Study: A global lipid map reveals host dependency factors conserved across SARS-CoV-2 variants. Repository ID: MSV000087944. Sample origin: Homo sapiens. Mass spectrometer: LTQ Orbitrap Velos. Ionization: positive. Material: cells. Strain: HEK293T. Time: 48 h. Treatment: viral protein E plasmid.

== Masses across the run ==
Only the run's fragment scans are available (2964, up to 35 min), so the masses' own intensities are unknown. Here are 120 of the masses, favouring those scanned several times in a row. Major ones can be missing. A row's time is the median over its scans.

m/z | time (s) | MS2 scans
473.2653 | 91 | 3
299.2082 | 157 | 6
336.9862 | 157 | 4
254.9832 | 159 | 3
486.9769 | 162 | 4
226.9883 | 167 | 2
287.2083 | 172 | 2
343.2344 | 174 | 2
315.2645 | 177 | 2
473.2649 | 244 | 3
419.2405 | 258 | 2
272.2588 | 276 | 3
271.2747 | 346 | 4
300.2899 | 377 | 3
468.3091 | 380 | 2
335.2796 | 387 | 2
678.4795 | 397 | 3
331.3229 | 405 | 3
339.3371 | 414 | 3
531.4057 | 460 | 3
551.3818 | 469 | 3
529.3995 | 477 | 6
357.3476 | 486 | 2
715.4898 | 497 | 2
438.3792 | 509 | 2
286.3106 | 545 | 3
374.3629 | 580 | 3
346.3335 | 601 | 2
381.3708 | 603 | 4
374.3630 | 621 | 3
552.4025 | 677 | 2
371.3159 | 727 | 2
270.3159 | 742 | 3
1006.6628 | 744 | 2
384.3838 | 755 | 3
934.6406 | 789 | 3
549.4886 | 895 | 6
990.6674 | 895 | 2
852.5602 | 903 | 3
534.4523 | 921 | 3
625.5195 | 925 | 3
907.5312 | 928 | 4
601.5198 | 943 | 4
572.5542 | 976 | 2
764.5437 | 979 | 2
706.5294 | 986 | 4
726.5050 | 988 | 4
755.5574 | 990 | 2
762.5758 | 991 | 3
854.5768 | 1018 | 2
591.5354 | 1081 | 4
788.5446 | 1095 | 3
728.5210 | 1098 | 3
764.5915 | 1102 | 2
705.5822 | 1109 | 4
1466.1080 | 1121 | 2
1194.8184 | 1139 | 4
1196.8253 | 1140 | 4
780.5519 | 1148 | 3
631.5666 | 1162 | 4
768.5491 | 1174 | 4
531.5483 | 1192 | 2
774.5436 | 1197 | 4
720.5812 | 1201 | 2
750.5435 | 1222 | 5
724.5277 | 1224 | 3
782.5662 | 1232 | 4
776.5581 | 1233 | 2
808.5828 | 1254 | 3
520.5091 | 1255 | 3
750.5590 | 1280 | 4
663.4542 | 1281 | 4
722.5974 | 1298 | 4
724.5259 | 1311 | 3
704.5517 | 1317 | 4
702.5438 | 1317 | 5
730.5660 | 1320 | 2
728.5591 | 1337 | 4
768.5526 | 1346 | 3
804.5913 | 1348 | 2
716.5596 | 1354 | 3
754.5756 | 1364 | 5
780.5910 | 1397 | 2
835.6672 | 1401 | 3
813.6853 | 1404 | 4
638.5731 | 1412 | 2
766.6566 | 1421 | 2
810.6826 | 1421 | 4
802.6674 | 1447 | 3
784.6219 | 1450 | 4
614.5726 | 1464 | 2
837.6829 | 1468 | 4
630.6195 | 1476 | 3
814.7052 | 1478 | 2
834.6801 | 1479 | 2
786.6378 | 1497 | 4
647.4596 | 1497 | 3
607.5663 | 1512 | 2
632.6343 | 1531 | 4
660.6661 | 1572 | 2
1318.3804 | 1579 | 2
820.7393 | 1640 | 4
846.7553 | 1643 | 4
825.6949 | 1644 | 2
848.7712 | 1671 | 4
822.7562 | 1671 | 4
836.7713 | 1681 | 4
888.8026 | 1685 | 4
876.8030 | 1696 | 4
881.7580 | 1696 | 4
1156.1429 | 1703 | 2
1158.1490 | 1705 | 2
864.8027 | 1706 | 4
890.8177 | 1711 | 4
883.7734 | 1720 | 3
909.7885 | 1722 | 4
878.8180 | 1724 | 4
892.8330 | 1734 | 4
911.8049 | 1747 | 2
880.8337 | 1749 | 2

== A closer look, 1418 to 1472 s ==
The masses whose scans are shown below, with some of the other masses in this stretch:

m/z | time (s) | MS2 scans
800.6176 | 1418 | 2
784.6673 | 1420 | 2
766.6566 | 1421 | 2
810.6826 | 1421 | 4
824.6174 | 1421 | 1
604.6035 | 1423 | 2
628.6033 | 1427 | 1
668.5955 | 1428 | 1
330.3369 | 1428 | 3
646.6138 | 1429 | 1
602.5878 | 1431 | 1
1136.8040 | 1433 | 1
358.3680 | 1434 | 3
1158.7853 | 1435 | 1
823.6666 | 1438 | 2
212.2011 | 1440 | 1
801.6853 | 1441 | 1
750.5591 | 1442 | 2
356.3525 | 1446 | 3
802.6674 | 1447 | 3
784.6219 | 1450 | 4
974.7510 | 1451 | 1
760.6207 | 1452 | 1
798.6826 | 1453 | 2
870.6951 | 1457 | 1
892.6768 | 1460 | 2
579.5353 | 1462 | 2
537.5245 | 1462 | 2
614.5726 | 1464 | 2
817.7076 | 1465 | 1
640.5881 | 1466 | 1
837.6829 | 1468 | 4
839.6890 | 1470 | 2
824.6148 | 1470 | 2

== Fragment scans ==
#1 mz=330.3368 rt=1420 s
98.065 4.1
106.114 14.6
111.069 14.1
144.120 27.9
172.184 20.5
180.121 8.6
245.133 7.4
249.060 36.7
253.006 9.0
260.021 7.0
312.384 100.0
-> Tentative composition C20H44NO2+. Much of the strong signal is not assigned to this ion.

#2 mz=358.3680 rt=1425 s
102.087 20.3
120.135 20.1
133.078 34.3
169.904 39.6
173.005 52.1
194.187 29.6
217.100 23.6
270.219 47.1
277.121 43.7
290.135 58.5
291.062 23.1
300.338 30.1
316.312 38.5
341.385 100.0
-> Tentative composition C22H48NO2+. Much of the strong signal is not assigned to this ion.

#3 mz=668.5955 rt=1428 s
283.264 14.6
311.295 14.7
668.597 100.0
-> Probably Cer 42:3;O2, C42H79NO3, as [M+Na]+. This ion alone may not settle the call. Confidence 0.82.
Peak assignments: m/z 283.264 C18H35O2+; m/z 311.295 C20H39O2+; m/z 668.597 precursor

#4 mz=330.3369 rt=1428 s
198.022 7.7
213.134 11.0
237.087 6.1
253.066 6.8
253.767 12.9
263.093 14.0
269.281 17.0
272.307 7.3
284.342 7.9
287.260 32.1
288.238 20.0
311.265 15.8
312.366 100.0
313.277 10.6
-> Tentative composition C20H44NO2+. Much of the strong signal is not assigned to this ion.

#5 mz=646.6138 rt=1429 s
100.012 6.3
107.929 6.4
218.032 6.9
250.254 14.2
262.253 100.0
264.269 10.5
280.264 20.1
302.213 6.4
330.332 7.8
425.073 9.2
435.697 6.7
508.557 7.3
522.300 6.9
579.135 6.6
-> Comes out with scan 3, and the two masses fit one molecule, C42H79NO3, as [M+Na]+ there and [M+H]+ here. That would make the ion C42H80NO3+.
Peak assignments: m/z 262.253 C18H32N+; m/z 264.269 C18H34N+; m/z 280.264 C18H34NO+

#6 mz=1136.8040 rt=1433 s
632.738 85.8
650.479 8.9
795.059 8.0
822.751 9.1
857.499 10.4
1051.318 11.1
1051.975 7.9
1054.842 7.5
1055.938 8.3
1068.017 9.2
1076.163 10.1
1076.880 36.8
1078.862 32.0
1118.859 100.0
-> Tentative composition C60H114NO18+. This scan alone may not settle the call.

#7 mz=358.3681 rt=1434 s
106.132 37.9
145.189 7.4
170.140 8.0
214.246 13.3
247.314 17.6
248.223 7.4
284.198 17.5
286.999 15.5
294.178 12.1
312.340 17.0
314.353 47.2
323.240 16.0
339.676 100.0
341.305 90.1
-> Tentative composition C22H48NO2+.

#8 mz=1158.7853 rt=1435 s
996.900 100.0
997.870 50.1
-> Tentative composition C60H113NNaO18+. This ion alone may not settle the call.

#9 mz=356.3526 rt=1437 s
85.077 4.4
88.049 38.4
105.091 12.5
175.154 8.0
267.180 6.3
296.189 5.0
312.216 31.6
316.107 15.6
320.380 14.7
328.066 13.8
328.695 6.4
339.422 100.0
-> The ion is C22H46NO2+.

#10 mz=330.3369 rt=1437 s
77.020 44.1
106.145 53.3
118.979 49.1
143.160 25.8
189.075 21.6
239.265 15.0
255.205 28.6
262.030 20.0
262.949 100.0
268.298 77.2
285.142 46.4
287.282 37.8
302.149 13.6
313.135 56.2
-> Tentative composition C20H44NO2+. Much of the strong signal is not assigned to this ion.

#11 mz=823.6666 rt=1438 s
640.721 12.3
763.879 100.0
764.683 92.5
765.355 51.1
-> The ion is C46H93N2NaO6P+. This scan alone may not settle the call. Much of the strong signal is not assigned to this ion.

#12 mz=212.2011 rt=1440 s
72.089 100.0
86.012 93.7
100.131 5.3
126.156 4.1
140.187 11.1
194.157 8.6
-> Tentative composition C13H26NO+. Much of the strong signal is not assigned to this ion.

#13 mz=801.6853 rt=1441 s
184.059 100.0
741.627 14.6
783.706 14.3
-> Tentative composition C46H94N2O6P+. This scan alone may not settle the call. Much of the strong signal is not assigned to this ion.

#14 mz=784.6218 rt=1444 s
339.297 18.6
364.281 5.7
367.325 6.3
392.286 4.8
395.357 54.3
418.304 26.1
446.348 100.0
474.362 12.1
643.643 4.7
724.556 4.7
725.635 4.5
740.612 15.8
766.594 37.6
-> The ion is C45H87NO7P+.

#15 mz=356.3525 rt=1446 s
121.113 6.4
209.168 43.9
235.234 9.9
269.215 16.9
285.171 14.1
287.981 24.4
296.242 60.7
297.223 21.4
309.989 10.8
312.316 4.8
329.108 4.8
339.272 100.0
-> The ion is C22H46NO2+. Much of the strong signal is not assigned to this ion.

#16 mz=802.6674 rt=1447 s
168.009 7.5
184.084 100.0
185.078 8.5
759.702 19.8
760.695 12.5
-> Tentative composition C46H93NO7P+. This scan alone may not settle the call.

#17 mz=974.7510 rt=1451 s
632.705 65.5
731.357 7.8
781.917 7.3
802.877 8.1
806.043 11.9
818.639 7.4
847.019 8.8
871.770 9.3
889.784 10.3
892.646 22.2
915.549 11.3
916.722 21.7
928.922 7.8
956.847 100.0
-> Tentative composition C54H104NO13+. This scan alone may not settle the call.

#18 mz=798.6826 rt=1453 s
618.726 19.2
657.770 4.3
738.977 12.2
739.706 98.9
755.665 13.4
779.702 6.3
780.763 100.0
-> Tentative composition C47H92NO8+. This scan alone may not settle the call. Much of the strong signal is not assigned to this ion.

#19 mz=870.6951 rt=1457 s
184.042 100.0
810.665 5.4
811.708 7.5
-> Tentative composition C50H97NO8P+. Much of the strong signal is not assigned to this ion.

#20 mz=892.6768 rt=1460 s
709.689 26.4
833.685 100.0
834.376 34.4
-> The ion is C50H96NNaO8P+. This scan alone may not settle the call.

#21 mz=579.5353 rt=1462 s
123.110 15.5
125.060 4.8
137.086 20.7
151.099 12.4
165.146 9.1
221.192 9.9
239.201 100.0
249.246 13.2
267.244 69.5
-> The ion is C37H71O4+. This scan alone may not settle the call.

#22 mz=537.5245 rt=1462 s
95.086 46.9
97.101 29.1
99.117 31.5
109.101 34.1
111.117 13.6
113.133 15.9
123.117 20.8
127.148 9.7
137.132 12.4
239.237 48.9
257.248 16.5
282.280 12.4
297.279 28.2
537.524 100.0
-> Ranked ion formulas (unconfirmed): C35H69O3+, score 0.88. If right, neutral C35H68O3, [M+H]+. Under C35H69O3+: assigned product ions: 297.279 C19H37O2+, 257.248 C16H33O2+, 239.237 C16H31O+, 137.132 C10H17+, 127.148 C9H19+, 123.117 C9H15+, 113.133 C8H17+, 111.117 C8H15+, 109.101 C8H13+, 99.117 C7H15+, 97.101 C7H13+, 95.086 C7H11+.

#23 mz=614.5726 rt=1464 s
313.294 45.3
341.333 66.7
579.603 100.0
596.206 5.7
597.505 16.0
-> Tentative composition C37H76NO5+. This scan alone may not settle the call. Much of the strong signal is not assigned to this ion.

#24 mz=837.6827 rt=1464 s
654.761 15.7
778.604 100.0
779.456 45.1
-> Tentative composition C47H95N2NaO6P+.

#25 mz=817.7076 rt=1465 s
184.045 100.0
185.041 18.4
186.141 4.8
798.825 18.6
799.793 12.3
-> Tentative composition C47H96N2O6P+. The selected precursor is its M+2 isotope peak.

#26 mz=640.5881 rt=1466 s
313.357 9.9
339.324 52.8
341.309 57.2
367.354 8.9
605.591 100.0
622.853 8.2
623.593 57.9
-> The ion is C39H78NO5+. Much of the strong signal is not assigned to this ion.

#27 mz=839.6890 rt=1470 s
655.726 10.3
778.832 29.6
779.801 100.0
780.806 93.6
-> The ion is C47H95N2NaO6P+. The selected precursor is its M+2 isotope peak.

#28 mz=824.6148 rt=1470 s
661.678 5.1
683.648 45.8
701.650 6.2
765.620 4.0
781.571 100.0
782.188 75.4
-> Likely formula C45H88NO8P ([M+Na]+, ion C45H88NNaO8P+). This scan alone may not settle the call. Confidence 0.90.
Peak assignments: m/z 683.648 C43H88O3P+ (C2NNaO5 lost); m/z 781.571 C43H83NaO8P+ (C2H5N lost)

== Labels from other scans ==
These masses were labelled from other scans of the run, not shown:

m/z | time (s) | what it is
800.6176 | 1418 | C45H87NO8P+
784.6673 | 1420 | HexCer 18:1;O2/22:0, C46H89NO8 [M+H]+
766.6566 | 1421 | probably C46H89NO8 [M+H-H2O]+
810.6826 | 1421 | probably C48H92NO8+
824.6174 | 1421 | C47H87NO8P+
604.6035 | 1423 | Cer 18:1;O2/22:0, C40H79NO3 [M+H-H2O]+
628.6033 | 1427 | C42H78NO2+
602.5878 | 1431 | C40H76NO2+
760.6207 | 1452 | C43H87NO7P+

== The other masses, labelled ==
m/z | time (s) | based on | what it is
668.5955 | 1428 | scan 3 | likely Cer 42:3;O2, C42H79NO3 [M+Na]+
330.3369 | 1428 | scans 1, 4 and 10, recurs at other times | tentatively C20H44NO2+ (the spectrum may be mixed) (perhaps background, or a peak's tail)
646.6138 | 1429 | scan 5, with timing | probably [M+H]+ of the molecule that gives 668.5955 (likely Cer 42:3;O2)
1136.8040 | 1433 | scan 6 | tentatively C60H114NO18+
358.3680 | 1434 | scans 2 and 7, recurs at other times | tentatively C22H48NO2+ (the spectrum may be mixed) (perhaps background, or a peak's tail)
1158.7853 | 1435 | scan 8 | tentatively C60H113NNaO18+
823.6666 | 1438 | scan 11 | probably C46H93N2NaO6P+ (the spectrum may be mixed)
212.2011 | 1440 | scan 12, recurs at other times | tentatively C13H26NO+ (the spectrum may be mixed) (perhaps background, or a peak's tail)
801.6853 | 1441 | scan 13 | tentatively C46H94N2O6P+ (the spectrum may be mixed)
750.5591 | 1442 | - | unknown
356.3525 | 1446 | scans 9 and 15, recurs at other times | probably C22H46NO2+ (perhaps background, or a peak's tail)
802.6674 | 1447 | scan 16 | tentatively C46H93NO7P+
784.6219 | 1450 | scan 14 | probably C45H87NO7P+
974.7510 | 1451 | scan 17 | tentatively C54H104NO13+
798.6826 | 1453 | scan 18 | tentatively C47H92NO8+ (the spectrum may be mixed)
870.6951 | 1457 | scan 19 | tentatively C50H97NO8P+ (the spectrum may be mixed)
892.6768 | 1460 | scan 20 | probably C50H96NNaO8P+
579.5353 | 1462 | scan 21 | probably C37H71O4+
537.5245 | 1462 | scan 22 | unknown
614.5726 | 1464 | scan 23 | tentatively C37H76NO5+ (the spectrum may be mixed)
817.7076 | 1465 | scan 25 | perhaps an isotope peak of C47H96N2O6P+
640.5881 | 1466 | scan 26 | probably C39H78NO5+ (the spectrum may be mixed)
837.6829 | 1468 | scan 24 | tentatively C47H95N2NaO6P+
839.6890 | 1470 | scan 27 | perhaps an isotope peak of C47H95N2NaO6P+
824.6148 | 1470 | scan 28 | probably C45H88NO8P [M+Na]+

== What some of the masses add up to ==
- At 1428 s, 2 masses probably come from one molecule, likely Cer 42:3;O2 (C42H79NO3): 668.5955 [M+Na]+ and 646.6138 [M+H]+.